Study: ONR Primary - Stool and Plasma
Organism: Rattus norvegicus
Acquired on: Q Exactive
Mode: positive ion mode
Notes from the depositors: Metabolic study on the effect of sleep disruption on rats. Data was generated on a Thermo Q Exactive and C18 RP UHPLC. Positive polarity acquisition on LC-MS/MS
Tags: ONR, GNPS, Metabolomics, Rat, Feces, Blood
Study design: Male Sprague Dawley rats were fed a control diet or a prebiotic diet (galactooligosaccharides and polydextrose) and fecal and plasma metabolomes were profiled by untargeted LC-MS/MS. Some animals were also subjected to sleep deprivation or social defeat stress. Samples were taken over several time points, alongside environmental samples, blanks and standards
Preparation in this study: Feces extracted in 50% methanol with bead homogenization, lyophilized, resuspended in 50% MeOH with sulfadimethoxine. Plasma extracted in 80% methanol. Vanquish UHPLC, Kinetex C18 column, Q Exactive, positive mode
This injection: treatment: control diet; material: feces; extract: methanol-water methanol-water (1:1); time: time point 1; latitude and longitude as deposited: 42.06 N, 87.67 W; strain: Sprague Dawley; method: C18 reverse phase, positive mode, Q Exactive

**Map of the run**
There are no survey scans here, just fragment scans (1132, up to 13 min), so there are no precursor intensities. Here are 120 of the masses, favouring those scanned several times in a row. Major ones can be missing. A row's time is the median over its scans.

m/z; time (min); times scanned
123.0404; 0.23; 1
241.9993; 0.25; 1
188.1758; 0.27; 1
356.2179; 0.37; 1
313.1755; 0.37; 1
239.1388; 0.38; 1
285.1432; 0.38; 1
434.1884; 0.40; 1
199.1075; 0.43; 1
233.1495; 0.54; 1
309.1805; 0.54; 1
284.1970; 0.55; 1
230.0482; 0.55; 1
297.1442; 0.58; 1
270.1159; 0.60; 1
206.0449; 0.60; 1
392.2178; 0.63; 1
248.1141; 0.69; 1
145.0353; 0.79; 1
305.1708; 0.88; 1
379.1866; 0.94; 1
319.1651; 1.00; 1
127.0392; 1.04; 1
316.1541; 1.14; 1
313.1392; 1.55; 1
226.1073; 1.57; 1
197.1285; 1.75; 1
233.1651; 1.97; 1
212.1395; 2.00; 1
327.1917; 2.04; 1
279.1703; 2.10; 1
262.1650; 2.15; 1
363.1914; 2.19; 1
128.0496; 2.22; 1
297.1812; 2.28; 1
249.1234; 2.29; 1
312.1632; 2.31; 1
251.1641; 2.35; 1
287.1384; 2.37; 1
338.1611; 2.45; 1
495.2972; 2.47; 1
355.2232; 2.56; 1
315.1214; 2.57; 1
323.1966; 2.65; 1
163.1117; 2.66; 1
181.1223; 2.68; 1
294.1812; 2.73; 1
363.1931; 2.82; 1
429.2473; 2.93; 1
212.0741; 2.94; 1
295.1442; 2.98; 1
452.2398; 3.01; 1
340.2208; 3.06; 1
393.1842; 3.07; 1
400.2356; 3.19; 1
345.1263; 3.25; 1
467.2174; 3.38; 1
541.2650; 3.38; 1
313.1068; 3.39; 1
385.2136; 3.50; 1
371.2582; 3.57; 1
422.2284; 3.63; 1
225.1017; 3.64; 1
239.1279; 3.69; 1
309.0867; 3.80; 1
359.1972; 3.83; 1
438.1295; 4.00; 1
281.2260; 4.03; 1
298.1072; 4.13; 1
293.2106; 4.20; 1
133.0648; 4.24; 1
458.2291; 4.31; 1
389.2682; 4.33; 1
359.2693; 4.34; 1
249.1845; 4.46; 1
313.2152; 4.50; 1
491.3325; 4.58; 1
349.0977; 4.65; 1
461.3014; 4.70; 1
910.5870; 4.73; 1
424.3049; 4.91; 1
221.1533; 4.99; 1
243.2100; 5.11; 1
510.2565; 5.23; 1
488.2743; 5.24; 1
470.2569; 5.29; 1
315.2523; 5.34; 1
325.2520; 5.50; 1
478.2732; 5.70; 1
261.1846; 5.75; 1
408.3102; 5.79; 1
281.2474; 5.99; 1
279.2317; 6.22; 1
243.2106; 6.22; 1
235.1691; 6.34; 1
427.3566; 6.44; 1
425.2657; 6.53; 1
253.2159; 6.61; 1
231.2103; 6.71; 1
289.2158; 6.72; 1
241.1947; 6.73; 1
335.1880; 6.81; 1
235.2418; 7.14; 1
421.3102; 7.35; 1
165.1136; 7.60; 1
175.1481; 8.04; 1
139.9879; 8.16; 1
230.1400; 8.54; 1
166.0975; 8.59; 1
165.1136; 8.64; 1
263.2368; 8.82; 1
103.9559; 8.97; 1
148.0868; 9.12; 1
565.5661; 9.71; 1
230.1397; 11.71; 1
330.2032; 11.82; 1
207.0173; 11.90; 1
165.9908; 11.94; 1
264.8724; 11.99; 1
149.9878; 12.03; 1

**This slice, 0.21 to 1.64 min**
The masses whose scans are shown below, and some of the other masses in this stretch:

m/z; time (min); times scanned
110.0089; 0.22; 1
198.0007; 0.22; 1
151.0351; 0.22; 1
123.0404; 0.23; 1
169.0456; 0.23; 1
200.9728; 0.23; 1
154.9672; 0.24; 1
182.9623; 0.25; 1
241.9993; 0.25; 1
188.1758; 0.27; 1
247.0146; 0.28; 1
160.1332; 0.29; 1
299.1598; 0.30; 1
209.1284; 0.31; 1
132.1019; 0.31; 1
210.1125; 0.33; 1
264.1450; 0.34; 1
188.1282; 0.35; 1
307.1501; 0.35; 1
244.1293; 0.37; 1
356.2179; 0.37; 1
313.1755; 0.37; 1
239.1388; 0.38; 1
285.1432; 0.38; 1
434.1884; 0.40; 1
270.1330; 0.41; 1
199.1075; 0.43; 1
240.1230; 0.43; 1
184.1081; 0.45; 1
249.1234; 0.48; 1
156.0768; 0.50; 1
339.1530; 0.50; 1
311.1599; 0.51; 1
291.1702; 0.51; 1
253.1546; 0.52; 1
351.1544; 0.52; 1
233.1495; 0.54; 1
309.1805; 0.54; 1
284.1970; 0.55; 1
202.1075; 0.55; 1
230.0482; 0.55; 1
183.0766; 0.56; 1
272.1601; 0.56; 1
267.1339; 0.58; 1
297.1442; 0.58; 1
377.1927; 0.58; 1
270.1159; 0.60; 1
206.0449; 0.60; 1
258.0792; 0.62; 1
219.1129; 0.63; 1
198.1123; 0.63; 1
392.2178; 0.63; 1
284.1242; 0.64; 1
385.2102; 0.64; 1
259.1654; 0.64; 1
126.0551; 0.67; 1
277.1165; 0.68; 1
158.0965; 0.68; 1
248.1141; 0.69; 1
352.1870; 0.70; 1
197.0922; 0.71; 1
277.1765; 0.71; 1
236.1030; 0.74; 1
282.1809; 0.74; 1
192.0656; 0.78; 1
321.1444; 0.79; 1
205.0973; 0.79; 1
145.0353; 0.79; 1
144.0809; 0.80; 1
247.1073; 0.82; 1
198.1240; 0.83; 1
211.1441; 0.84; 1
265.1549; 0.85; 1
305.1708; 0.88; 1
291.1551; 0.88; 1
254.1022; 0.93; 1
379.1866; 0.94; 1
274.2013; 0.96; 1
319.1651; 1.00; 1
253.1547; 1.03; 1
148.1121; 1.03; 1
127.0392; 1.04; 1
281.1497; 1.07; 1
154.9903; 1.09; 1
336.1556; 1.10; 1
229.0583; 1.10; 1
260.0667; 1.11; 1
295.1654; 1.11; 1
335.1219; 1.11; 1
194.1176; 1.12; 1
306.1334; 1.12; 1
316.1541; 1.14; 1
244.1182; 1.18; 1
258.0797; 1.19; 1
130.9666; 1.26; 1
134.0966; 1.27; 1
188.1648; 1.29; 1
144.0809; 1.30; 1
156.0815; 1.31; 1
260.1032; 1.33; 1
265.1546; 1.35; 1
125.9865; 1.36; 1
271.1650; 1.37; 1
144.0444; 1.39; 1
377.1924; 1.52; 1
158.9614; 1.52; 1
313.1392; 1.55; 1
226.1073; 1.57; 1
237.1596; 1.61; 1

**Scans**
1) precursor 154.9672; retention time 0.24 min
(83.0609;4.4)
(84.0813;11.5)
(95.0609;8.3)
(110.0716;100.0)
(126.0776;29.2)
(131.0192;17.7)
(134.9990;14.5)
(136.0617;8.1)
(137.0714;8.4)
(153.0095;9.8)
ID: No confident match or formula.

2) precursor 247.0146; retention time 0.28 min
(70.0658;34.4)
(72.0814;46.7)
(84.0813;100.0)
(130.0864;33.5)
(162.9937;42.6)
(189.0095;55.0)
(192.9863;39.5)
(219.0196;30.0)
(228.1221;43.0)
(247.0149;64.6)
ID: Neutral losses: CO to 219.0196.

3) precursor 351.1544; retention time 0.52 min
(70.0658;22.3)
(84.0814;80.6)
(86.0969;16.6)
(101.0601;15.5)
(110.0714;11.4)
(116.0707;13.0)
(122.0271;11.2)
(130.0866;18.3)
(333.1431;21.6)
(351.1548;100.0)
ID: Best ion formula, uncertain: C17H23N2O6+. Confidence 0.50.
Annotated peaks: 70.0658: C4H8N+ | 84.0814: C5H10N+ | 86.0969: C5H12N+ | 101.0601: C5H9O2+ | 116.0707: C5H10NO2+ | 130.0866: C6H12NO2+ | 351.1548: C17H23N2O6+ precursor

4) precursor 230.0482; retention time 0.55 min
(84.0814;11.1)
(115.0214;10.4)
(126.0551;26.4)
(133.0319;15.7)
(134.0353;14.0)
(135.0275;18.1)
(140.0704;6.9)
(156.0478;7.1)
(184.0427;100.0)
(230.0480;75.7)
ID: Best ion formula, uncertain: C9H12NO4S+. Confidence 0.77.
Annotated peaks: 84.0814: C5H10N+ | 115.0214: C5H7OS+ | 126.0551: C6H8NO2+ | 133.0319: C5H9O2S+ (C4H3NO2 lost) | 135.0275: C8H7S+ (CH5NO4 lost) | 140.0704: C7H10NO2+ (C2H2O2S lost) | 156.0478: C7H10NOS+ (C2H2O3 lost) | 184.0427: C8H10NO2S+ (CH2O2 lost) | 230.0480: C9H12NO4S+ precursor

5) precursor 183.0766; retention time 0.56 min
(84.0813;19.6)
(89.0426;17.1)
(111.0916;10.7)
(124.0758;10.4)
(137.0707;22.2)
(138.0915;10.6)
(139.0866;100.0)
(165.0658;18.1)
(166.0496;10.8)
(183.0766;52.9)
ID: Composition C8H11N2O3+; not identified further. Confidence 0.97.
Annotated peaks: 84.0813: C5H10N+ (C3HNO3 lost) | 111.0916: C6H11N2+ (C2O3 lost) | 124.0758: C7H10NO+ (CHNO2 lost) | 137.0707: C7H9N2O+ (CH2O2 lost) | 139.0866: C7H11N2O+ (CO2 lost) | 165.0658: C8H9N2O2+ (H2O lost) | 166.0496: C8H8NO3+ (NH3 lost) | 183.0766: C8H11N2O3+ precursor

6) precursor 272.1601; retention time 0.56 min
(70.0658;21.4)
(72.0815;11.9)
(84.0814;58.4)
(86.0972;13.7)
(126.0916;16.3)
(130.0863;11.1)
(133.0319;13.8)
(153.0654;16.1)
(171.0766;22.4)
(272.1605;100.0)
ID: Best ion formula, uncertain: C12H22N3O4+. Confidence 0.50.
Annotated peaks: 70.0658: C4H8N+ | 72.0815: C4H10N+ | 84.0814: C5H10N+ | 86.0972: C5H12N+ | 126.0916: C7H12NO+ | 130.0863: C6H12NO2+ | 153.0654: C7H9N2O2+ | 171.0766: C7H11N2O3+ | 272.1605: C12H22N3O4+ precursor

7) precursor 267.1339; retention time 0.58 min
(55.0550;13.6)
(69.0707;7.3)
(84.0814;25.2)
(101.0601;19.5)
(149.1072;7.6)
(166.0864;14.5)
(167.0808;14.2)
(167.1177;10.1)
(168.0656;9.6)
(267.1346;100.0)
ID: Composition C13H19N2O4+; not identified further. Confidence 0.98.
Annotated peaks: 55.0550: C4H7+ | 69.0707: C5H9+ | 84.0814: C5H10N+ | 101.0601: C5H9O2+ | 149.1072: C9H13N2+ | 166.0864: C9H12NO2+ | 167.0808: C8H11N2O2+ | 167.1177: C9H15N2O+ | 168.0656: C8H10NO3+ (C5H9NO lost) | 267.1346: C13H19N2O4+ precursor

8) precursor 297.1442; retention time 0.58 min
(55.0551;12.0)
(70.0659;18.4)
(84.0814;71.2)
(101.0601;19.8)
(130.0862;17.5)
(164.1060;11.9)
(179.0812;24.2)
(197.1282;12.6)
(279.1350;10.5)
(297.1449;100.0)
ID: Composition C14H21N2O5+; not identified further. Confidence 0.99.
Annotated peaks: 55.0551: C4H7+ | 70.0659: C4H8N+ | 84.0814: C5H10N+ | 101.0601: C5H9O2+ | 130.0862: C6H12NO2+ | 179.0812: C9H11N2O2+ | 197.1282: C10H17N2O2+ | 279.1350: C14H19N2O4+ (H2O lost) | 297.1449: C14H21N2O5+ precursor

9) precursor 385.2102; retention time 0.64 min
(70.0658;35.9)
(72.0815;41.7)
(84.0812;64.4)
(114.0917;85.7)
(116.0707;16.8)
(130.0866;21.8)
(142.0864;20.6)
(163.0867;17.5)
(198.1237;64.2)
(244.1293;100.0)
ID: By mass alone: 142.0864 C7H12NO2+, 130.0866 C6H12NO2+, 116.0707 C5H10NO2+, 114.0917 C6H12NO+, 84.0812 C5H10N+, 72.0815 C4H10N+, 70.0658 C4H8N+. Often a marker: 84.0812 (lysine or pipecolate immonium), 70.0658 (proline immonium); isomers are possible.

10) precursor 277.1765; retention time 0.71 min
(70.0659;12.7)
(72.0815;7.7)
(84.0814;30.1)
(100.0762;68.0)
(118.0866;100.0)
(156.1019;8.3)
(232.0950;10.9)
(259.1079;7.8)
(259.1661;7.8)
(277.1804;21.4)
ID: C12H25N2O5+; most likely C12H24N2O5 as [M+H]+. No structure assigned. Confidence 0.95. Class: Carboxylic acids and derivatives.
Annotated peaks: 70.0659: C4H8N+ | 72.0815: C4H10N+ | 84.0814: C5H10N+ | 100.0762: C5H10NO+ | 118.0866: C5H12NO2+ | 156.1019: C8H14NO2+ | 259.1661: C12H23N2O4+ (H2O lost)

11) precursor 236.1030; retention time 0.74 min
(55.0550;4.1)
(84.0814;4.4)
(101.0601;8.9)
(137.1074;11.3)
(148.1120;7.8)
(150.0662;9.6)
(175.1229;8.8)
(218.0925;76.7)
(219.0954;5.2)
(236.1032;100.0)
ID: C11H14N3O3+; most likely C11H13N3O3 as [M+H]+. No structure assigned. Confidence 0.85.
Annotated peaks: 55.0550: C4H7+ | 84.0814: C5H10N+ | 101.0601: C5H9O2+ | 137.1074: C8H13N2+ (C3HNO3 lost) | 148.1120: C10H14N+ (CN2O3 lost) | 150.0662: C7H8N3O+ (C4H6O2 lost) | 218.0925: C11H12N3O2+ (H2O lost) | 236.1032: C11H14N3O3+ precursor
Ranked candidates for C11H13N3O3 [M+H]+: 37% 4-[(2-oxo-1,3-dihydrobenzimidazol-5-yl)amino]butanoic acid, O=C(O)CCCNc1ccc2[nH]c(=O)[nH]c2c1 | 63% not listed

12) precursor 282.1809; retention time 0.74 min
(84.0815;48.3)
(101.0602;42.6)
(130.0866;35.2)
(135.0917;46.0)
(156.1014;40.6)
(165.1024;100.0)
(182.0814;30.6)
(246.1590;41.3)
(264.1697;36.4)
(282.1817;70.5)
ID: Composition C14H24N3O3+; not identified further. Confidence 0.94.
Annotated peaks: 84.0815: C5H10N+ | 101.0602: C5H9O2+ | 130.0866: C6H12NO2+ | 135.0917: C8H11N2+ | 156.1014: C8H14NO2+ | 165.1024: C9H13N2O+ | 182.0814: C9H12NO3+ | 282.1817: C14H24N3O3+ precursor

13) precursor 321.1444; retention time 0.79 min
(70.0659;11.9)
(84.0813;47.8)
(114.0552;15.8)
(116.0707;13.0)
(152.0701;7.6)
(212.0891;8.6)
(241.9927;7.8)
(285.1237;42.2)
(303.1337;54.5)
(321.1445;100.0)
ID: C16H21N2O5+; most likely C16H20N2O5 as [M+H]+. No structure assigned. Confidence 0.78.
Annotated peaks: 70.0659: C4H8N+ | 84.0813: C5H10N+ | 114.0552: C5H8NO2+ | 116.0707: C5H10NO2+ | 152.0701: C8H10NO2+ | 285.1237: C16H17N2O3+ (2 H2O lost) | 303.1337: C16H19N2O4+ (H2O lost) | 321.1445: C16H21N2O5+ precursor
Ranked candidates for C16H20N2O5 [M+H]+: 33% Cc1ncc(CO)c(Cc2nc(C)c(O)c(CO)c2CO)c1O | 13% CC1=C(O)C(=CO)C(CO)=CN1Cc1cnc(C)c(O)c1CO | 8% Cc1ncc(CO)c(CO)c1Oc1c(C)ncc(CO)c1CO | 4% Cc1ncc(Cc2nc(C)c(O)c(CO)c2CO)c(CO)c1O | 3% Cc1ncc(COCc2c(CO)cnc(C)c2O)c(CO)c1O | 39% not listed

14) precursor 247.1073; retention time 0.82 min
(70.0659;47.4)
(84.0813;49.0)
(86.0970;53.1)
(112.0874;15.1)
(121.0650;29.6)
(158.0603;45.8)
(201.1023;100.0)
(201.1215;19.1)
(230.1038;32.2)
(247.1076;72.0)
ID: Best ion formula, uncertain: C13H15N2O3+. Confidence 0.76.
Annotated peaks: 70.0659: C4H8N+ | 84.0813: C5H10N+ | 121.0650: C8H9O+ | 158.0603: C10H8NO+ (C3H7NO2 lost) | 201.1023: C12H13N2O+ (CH2O2 lost) | 247.1076: C13H15N2O3+ precursor

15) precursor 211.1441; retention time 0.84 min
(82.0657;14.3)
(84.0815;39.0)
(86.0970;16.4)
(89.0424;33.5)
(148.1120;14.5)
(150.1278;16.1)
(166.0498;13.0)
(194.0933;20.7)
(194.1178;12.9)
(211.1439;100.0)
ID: Composition C11H19N2O2+; not identified further. Confidence 0.98.
Annotated peaks: 82.0657: C5H8N+ | 84.0815: C5H10N+ | 86.0970: C5H12N+ | 148.1120: C10H14N+ (CH5NO2 lost) | 150.1278: C10H16N+ (CH3NO2 lost) | 194.1178: C11H16NO2+ (NH3 lost) | 211.1439: C11H19N2O2+ precursor

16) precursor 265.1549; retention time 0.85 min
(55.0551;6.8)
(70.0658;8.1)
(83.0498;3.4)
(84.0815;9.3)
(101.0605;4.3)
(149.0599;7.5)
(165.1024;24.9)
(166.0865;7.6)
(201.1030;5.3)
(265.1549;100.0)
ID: Composition C14H21N2O3+; not identified further. Confidence 0.99.
Annotated peaks: 55.0551: C4H7+ | 70.0658: C4H8N+ | 83.0498: C5H7O+ | 84.0815: C5H10N+ | 101.0605: C5H9O2+ | 149.0599: C9H9O2+ | 165.1024: C9H13N2O+ | 166.0865: C9H12NO2+ (C5H9NO lost) | 201.1030: C12H13N2O+ | 265.1549: C14H21N2O3+ precursor

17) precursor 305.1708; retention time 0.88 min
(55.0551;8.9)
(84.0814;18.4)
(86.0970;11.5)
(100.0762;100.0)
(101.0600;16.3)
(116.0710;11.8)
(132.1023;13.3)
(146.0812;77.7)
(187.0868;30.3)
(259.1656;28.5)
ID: C13H25N2O6+; most likely C13H24N2O6 as [M+H]+. No structure assigned. Confidence 0.97. Class: Carboxylic acids and derivatives.
Annotated peaks: 55.0551: C4H7+ | 84.0814: C5H10N+ | 86.0970: C5H12N+ | 100.0762: C5H10NO+ | 101.0600: C5H9O2+ | 116.0710: C5H10NO2+ | 132.1023: C6H14NO2+ | 146.0812: C6H12NO3+ | 187.0868: C11H11N2O+ | 259.1656: C12H23N2O4+ (CH2O2 lost)
Ranked candidates for C13H24N2O6 [M+H]+: 5% CCC(C)C(NC(=O)C(NC(C)C(=O)O)C(C)O)C(=O)O (in silico) | 5% CCC(C)C(NC(=O)C(C)NC(C(=O)O)C(C)O)C(=O)O (in silico) | 90% not listed

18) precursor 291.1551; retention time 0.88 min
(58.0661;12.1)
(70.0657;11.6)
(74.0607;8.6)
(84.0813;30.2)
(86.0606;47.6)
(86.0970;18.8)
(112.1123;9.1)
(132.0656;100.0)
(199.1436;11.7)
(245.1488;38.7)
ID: C12H23N2O6+; most likely C12H22N2O6 as [M+H]+. No structure assigned. Confidence 0.96. Class: Carboxylic acids and derivatives.
Annotated peaks: 58.0661: C3H8N+ | 70.0657: C4H8N+ | 74.0607: C3H8NO+ | 84.0813: C5H10N+ | 86.0606: C4H8NO+ | 86.0970: C5H12N+ | 112.1123: C7H14N+ | 132.0656: C5H10NO3+ | 199.1436: C10H19N2O2+ (C2H4O4 lost)

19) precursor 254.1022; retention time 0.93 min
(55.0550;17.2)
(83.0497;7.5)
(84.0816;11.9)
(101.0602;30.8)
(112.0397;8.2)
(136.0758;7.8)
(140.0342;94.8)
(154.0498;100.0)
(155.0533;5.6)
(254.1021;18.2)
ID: Composition C12H16NO5+; not identified further. Confidence 0.99.
Annotated peaks: 55.0550: C4H7+ | 83.0497: C5H7O+ | 84.0816: C5H10N+ | 101.0602: C5H9O2+ | 112.0397: C5H6NO2+ | 136.0758: C8H10NO+ | 140.0342: C6H6NO3+ | 154.0498: C7H8NO3+ | 254.1021: C12H16NO5+ precursor

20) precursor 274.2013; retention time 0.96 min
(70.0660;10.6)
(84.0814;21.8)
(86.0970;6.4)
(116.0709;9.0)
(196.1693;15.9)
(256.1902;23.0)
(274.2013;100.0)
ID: Composition C14H28NO4+; not identified further. Confidence 0.97.
Annotated peaks: 70.0660: C4H8N+ | 84.0814: C5H10N+ | 86.0970: C5H12N+ | 116.0709: C5H10NO2+ | 196.1693: C12H22NO+ (C2H6O3 lost) | 256.1902: C14H26NO3+ (H2O lost) | 274.2013: C14H28NO4+ precursor
Ranked candidates for C14H27NO4 [M+H]+: 12% 2-(nonylamino)pentanedioic acid, CCCCCCCCCNC(CCC(=O)O)C(=O)O | 4% CC1NC(CCCCCC(O)CC(=O)O)CCC1O (in silico) | 84% not listed

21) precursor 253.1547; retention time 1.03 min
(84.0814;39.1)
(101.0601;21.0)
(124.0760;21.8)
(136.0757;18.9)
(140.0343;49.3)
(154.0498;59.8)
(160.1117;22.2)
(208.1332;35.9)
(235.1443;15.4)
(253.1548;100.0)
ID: Best ion formula, uncertain: C13H21N2O3+. Confidence 0.57.
Annotated peaks: 84.0814: C5H10N+ | 101.0601: C5H9O2+ | 124.0760: C7H10NO+ | 136.0757: C8H10NO+ | 140.0343: C6H6NO3+ | 154.0498: C7H8NO3+ (C6H13N lost) | 160.1117: C11H14N+ (C2H7NO3 lost) | 208.1332: C12H18NO2+ (CH3NO lost) | 235.1443: C13H19N2O2+ (H2O lost) | 253.1548: C13H21N2O3+ precursor

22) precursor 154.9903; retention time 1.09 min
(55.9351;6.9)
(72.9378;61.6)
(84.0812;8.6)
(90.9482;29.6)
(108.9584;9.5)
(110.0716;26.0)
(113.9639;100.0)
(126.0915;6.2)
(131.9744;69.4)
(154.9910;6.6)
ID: Likely inorganic or metal-containing ion. Confidence 0.80.

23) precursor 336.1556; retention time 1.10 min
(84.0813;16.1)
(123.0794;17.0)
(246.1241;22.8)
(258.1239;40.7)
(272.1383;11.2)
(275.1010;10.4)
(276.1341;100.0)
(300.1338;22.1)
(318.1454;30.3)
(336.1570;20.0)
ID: C16H22N3O5+; most likely C16H21N3O5 as [M+H]+. No structure assigned. Confidence 0.92.
Annotated peaks: 84.0813: C5H10N+ | 123.0794: C6H9N3+• | 246.1241: C13H16N3O2+ (C3H6O3 lost) | 258.1239: C14H16N3O2+ (C2H6O3 lost) | 272.1383: C12H20N2O5+• | 276.1341: C14H18N3O3+ (C2H4O2 lost) | 300.1338: C16H18N3O3+ (2 H2O lost) | 318.1454: C16H20N3O4+ (H2O lost) | 336.1570: C16H22N3O5+ precursor

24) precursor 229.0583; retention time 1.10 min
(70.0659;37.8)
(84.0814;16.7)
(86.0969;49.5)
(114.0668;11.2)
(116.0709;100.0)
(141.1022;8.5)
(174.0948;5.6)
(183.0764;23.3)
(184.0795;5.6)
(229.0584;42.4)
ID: Formula candidates: C5H14N2O6P+ 0.19. By mass alone: 116.0709 C5H10NO2+, 70.0659 C4H8N+. Often a marker: 70.0659 (proline immonium); isomers are possible.

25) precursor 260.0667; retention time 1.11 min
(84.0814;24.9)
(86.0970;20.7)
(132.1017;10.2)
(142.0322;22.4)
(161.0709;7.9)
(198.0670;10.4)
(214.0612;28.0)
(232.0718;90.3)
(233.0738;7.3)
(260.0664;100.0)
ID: Formula candidates: C12H10N3O4+ 0.94. Top candidate: [M+H]+ of C12H9N3O4. Assuming C12H10N3O4+: assigned product ions: 232.0718 C11H10N3O3+, 214.0612 C11H8N3O2+, 198.0670 C11H8N3O+, 161.0709 C9H9N2O+. Neutral losses: CO to 232.0718, CH2O2 to 214.0612.

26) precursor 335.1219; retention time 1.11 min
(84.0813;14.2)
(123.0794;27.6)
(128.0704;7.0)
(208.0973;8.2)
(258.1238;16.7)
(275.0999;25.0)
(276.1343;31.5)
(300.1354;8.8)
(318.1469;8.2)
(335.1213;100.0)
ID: By mass alone: 84.0813 C5H10N+. Often a marker: 84.0813 (lysine or pipecolate immonium); isomers are possible.

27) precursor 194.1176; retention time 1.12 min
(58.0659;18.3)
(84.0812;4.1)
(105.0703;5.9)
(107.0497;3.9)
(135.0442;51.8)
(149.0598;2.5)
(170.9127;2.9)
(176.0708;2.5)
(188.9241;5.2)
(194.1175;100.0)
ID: [M]+ of C11H16NO2; best candidate, uncertain: (4-carboxyphenyl)methyl-trimethylazanium, C[N+](C)(C)Cc1ccc(C(=O)O)cc1. Confidence 0.55.
Annotated peaks: 58.0659: C3H8N+ | 84.0812: C5H10N+ | 105.0703: C8H9+ (C3H7NO2 lost) | 107.0497: C7H7O+ (C4H9NO lost) | 135.0442: C8H7O2+ (C3H9N lost) | 149.0598: C9H9O2+ (C2H7N lost) | 194.1175: C11H16NO2+ precursor
Ranked candidates for C11H16NO2 [M]+: 55% (4-carboxyphenyl)methyl-trimethylazanium, C[N+](C)(C)Cc1ccc(C(=O)O)cc1 | 6% (3-carboxyphenyl)methyl-trimethylazanium, C[N+](C)(C)Cc1cccc(C(=O)O)c1 | 39% not listed

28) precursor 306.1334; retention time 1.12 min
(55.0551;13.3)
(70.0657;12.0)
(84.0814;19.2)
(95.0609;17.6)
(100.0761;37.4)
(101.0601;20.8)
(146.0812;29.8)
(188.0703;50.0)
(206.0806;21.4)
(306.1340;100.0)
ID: Best ion formula, uncertain: C16H20NO5+. Confidence 0.70.
Annotated peaks: 55.0551: C4H7+ | 70.0657: C4H8N+ | 84.0814: C5H10N+ | 100.0761: C5H10NO+ | 101.0601: C5H9O2+ | 146.0812: C6H12NO3+ | 188.0703: C11H10NO2+ | 206.0806: C11H12NO3+ | 306.1340: C16H20NO5+ precursor

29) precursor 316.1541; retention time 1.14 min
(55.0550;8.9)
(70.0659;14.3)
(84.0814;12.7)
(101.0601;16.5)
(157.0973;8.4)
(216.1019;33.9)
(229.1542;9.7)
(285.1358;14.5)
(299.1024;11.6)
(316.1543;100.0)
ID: Composition C18H22NO4+; not identified further. Confidence 0.98.
Annotated peaks: 55.0550: C4H7+ | 70.0659: C4H8N+ | 84.0814: C5H10N+ | 101.0601: C5H9O2+ | 216.1019: C13H14NO2+ | 285.1358: C17H19NO3+• | 316.1543: C18H22NO4+ precursor

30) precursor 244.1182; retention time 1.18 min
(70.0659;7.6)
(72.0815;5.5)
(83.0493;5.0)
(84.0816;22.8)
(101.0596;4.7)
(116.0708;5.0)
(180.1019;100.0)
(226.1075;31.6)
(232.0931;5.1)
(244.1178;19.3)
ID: C11H18NO5+; most likely C11H17NO5 as [M+H]+. No structure assigned. Confidence 0.75.
Annotated peaks: 70.0659: C4H8N+ | 72.0815: C4H10N+ | 83.0493: C5H7O+ | 84.0816: C5H10N+ | 101.0596: C5H9O2+ | 116.0708: C5H10NO2+ | 180.1019: C10H14NO2+ (CH2O2 + H2O lost) | 226.1075: C11H16NO4+ (H2O lost) | 244.1178: C11H18NO5+ precursor

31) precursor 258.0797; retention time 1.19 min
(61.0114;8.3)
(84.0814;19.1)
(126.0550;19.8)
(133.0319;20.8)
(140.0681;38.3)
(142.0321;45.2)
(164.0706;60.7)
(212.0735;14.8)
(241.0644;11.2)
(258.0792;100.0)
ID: C11H16NO4S+; most likely C11H15NO4S as [M+H]+. No structure assigned. Confidence 0.83. Class: Carboxylic acids and derivatives. A better scan would help confirm this.
Annotated peaks: 61.0114: C2H5S+ | 84.0814: C5H10N+ | 126.0550: C6H8NO2+ | 133.0319: C5H9O2S+ | 142.0321: C6H8NOS+ | 164.0706: C9H10NO2+ (C2H6O2S lost) | 212.0735: C10H14NO2S+ (CH2O2 lost) | 258.0792: C11H16NO4S+ precursor

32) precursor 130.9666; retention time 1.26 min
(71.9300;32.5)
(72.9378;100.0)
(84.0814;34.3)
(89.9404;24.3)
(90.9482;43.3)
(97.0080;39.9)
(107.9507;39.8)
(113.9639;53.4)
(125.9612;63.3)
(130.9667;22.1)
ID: Likely inorganic or metal-containing ion. Confidence 0.80.

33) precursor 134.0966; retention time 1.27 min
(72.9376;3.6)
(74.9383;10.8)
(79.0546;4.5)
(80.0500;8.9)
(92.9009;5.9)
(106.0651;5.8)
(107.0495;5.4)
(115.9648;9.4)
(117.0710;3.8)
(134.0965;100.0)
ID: Best ion formula, uncertain: C9H12N+. This spectrum alone may not be enough to confirm it.

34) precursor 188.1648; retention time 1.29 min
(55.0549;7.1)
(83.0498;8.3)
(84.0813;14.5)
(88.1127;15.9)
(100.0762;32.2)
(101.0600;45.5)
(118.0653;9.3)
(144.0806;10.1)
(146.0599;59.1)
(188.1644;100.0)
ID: C10H22NO2+; most likely C10H21NO2 as [M+H]+. No structure assigned. Confidence 0.92.
Annotated peaks: 55.0549: C4H7+ | 83.0498: C5H7O+ | 84.0813: C5H10N+ | 88.1127: C5H14N+ | 100.0762: C5H10NO+ (C5H12O lost) | 101.0600: C5H9O2+ (C5H13N lost) | 188.1644: C10H22NO2+ precursor
Ranked candidates for C10H21NO2 [M+H]+: 4% 4-(pentan-2-ylamino)pentanoic acid, CCCC(C)NC(C)CCC(=O)O | 4% 5-(3-methylbutylamino)pentanoic acid, CC(C)CCNCCCCC(=O)O | 3% 5-(pentylamino)pentanoic acid, CCCCCNCCCCC(=O)O | 89% not listed

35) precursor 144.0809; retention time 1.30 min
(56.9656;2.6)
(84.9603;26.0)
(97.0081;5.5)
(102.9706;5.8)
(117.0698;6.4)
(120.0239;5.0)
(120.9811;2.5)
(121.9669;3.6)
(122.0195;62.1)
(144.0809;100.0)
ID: Best ion formula, uncertain: C10H10N+. Possibly formed in the source.

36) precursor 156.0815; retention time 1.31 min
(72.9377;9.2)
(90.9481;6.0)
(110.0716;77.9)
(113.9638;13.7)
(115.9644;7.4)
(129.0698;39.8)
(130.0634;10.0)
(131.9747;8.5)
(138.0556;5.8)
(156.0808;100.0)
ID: Best ion formula, uncertain: C11H10N+.

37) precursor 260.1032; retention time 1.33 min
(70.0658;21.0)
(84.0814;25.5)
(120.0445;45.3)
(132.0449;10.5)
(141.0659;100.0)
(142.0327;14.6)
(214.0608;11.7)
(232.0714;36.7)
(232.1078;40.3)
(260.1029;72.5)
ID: Formula candidates: C13H14N3O3+ 0.80. Top candidate: [M+H]+ of C13H13N3O3. Assuming C13H14N3O3+: peaks explained: 232.1078 C12H14N3O2+, 232.0714 C11H10N3O3+, 214.0608 C11H8N3O2+, 141.0659 C6H9N2O2+, 132.0449 C8H6NO+, 120.0445 C7H6NO+, 84.0814 C5H10N+, 70.0658 C4H8N+. Neutral losses: CO to 232.1078, C2H4 to 232.0714, C2H6O to 214.0608.

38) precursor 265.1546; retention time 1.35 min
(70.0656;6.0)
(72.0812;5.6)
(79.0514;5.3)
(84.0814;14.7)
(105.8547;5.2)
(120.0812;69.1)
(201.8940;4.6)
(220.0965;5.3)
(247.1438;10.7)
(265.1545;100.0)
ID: Composition C14H21N2O3+; not identified further. Confidence 1.00. Class: Carboxylic acids and derivatives.
Annotated peaks: 70.0656: C4H8N+ | 72.0812: C4H10N+ | 84.0814: C5H10N+ | 120.0812: C8H10N+ | 220.0965: C12H14NO3+ (C2H7N lost) | 247.1438: C14H19N2O2+ (H2O lost) | 265.1545: C14H21N2O3+ precursor
Ranked candidates for C14H20N2O3 [M+H]+: 26% Phenylalanylvaline, CC(C)C(NC(=O)C(N)Cc1ccccc1)C(=O)O | 9% CC(C)C(NC(=O)CNCc1ccccc1)C(=O)O | 4% 2-(5-aminopentanoylamino)-3-phenylpropanoic acid, NCCCCC(=O)NC(Cc1ccccc1)C(=O)O | 4% Valylphenylalanine, CC(C)C(N)C(=O)NC(Cc1ccccc1)C(=O)O | 57% not listed

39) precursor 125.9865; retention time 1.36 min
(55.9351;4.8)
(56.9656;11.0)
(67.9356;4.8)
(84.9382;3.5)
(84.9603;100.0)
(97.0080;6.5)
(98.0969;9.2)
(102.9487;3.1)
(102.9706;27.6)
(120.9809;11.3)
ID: Probably not a sample metabolite as such: calcium adduct ion, CaC3H4NO2+. Confidence 0.65.

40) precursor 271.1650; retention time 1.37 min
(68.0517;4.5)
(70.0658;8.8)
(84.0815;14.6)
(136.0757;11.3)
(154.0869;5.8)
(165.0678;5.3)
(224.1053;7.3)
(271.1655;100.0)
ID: Best ion formula, uncertain: C13H23N2O4+. A better scan would help confirm this. Confidence 0.72.
Annotated peaks: 70.0658: C4H8N+ | 84.0815: C5H10N+ | 136.0757: C8H10NO+ | 154.0869: C8H12NO2+ | 224.1053: C12H16O4+• | 271.1655: C13H23N2O4+ precursor

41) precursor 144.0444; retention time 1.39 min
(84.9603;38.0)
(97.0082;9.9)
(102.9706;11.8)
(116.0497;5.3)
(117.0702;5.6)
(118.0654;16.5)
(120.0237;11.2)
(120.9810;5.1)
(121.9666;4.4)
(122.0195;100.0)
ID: Best ion formula, uncertain: C9H6NO+. A better scan would help confirm this. Much of the strong signal is not assigned to this ion.

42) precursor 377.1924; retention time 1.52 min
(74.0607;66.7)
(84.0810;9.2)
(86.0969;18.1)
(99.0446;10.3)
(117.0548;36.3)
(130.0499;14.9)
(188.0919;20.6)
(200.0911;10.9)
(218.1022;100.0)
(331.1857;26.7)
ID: C16H29N2O8+; most likely C16H28N2O8 as [M+H]+. No structure assigned. Confidence 0.78.
Annotated peaks: 74.0607: C3H8NO+ | 84.0810: C5H10N+ | 86.0969: C5H12N+ | 99.0446: C5H7O2+ | 117.0548: C5H9O3+ | 130.0499: C5H8NO3+ | 188.0919: C8H14NO4+ | 218.1022: C9H16NO5+ | 331.1857: C15H27N2O6+ (CH2O2 lost)

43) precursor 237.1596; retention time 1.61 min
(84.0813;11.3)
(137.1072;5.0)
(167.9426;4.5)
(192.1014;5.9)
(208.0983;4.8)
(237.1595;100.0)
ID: Composition C13H21N2O2+; not identified further. Confidence 0.97.
Annotated peaks: 84.0813: C5H10N+ | 137.1072: C8H13N2+ | 192.1014: C11H14NO2+ (C2H7N lost) | 237.1595: C13H21N2O2+ precursor

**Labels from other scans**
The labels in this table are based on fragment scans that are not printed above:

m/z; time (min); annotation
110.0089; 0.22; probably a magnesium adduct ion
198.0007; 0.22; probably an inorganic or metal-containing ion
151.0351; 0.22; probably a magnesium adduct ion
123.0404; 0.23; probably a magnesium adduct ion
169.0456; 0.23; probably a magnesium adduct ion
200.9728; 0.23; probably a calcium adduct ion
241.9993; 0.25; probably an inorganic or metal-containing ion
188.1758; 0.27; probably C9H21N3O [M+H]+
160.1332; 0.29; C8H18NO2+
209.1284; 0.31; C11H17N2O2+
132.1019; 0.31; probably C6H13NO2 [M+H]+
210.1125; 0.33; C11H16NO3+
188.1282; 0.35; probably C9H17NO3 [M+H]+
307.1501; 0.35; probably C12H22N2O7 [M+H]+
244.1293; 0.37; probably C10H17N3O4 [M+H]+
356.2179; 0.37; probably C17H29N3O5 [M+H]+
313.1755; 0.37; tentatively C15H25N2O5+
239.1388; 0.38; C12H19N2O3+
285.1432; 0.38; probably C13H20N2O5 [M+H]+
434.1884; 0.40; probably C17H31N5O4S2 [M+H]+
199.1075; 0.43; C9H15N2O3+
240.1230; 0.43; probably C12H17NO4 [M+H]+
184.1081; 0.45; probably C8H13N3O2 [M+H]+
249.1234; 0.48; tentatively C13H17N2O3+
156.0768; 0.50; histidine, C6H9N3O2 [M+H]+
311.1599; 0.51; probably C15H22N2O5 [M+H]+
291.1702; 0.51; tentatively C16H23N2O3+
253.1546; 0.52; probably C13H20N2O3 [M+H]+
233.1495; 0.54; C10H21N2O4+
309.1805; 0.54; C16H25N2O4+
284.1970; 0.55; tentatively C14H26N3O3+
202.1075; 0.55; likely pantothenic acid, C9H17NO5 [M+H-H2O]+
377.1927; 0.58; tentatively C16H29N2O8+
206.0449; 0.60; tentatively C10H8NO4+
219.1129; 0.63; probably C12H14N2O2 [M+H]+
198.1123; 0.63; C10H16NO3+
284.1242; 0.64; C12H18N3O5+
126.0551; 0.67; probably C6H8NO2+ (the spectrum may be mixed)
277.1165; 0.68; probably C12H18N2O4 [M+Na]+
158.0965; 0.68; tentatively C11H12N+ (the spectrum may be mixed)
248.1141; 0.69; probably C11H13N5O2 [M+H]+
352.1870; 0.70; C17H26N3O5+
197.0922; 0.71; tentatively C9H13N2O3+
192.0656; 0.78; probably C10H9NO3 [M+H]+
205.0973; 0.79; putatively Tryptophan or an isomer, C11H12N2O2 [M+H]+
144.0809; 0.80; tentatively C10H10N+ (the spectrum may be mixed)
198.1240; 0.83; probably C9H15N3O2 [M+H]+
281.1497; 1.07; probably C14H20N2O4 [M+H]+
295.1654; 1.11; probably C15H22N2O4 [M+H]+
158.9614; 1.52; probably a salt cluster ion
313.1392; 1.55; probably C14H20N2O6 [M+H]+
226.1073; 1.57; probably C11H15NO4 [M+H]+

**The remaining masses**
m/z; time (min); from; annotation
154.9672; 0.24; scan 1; unknown
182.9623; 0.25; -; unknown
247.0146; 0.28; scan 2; unknown
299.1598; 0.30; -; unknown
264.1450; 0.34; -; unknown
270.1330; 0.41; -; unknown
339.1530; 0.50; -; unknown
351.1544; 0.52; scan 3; tentatively C17H23N2O6+
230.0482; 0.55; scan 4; tentatively C9H12NO4S+
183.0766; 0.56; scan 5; C8H11N2O3+
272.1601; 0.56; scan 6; tentatively C12H22N3O4+
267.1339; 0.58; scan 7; C13H19N2O4+
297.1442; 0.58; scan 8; C14H21N2O5+
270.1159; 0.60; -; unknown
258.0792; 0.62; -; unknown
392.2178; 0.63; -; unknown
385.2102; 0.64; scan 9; unknown
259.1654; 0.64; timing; probably [M+H-H2O]+ of the molecule that gives 277.1765 (C12H24N2O5)
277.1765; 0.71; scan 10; probably C12H24N2O5 [M+H]+
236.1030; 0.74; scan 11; probably C11H13N3O3 [M+H]+
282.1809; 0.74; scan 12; C14H24N3O3+
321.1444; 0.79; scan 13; probably C16H20N2O5 [M+H]+
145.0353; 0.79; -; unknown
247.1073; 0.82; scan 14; tentatively C13H15N2O3+
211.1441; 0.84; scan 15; C11H19N2O2+
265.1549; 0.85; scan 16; C14H21N2O3+
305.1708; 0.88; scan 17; probably C13H24N2O6 [M+H]+
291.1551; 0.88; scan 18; probably C12H22N2O6 [M+H]+
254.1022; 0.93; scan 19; C12H16NO5+
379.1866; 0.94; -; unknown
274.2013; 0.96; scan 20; C14H28NO4+
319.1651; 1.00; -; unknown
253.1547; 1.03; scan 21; tentatively C13H21N2O3+
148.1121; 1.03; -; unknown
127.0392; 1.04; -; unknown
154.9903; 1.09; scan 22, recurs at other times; probably an inorganic or metal-containing ion (perhaps background, or a peak's tail)
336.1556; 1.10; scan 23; probably C16H21N3O5 [M+H]+
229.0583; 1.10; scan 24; unknown
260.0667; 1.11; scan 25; unknown
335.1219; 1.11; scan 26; unknown
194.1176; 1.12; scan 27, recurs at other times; tentatively (4-carboxyphenyl)methyl-trimethylazanium, C11H16NO2 [M]+, usually a lab contaminant (perhaps background, or a peak's tail)
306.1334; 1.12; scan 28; tentatively C16H20NO5+
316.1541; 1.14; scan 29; C18H22NO4+
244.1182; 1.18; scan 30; probably C11H17NO5 [M+H]+
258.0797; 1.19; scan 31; probably C11H15NO4S [M+H]+
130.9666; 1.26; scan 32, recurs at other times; probably an inorganic or metal-containing ion (perhaps background, or a peak's tail)
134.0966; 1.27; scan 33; tentatively C9H12N+
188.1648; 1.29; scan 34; probably C10H21NO2 [M+H]+
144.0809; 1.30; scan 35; tentatively C10H10N+
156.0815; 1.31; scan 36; tentatively C11H10N+
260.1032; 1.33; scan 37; unknown
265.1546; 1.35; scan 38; C14H21N2O3+
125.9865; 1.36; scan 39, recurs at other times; probably a calcium adduct ion (perhaps background, or a peak's tail)
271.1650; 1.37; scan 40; tentatively C13H23N2O4+
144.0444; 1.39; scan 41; tentatively C9H6NO+ (the spectrum may be mixed)
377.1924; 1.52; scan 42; probably C16H28N2O8 [M+H]+
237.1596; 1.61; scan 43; C13H21N2O2+

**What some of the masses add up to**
- At 0.71 min, 2 masses probably come from one molecule, C12H24N2O5: 277.1765 [M+H]+ and 259.1654 [M+H-H2O]+.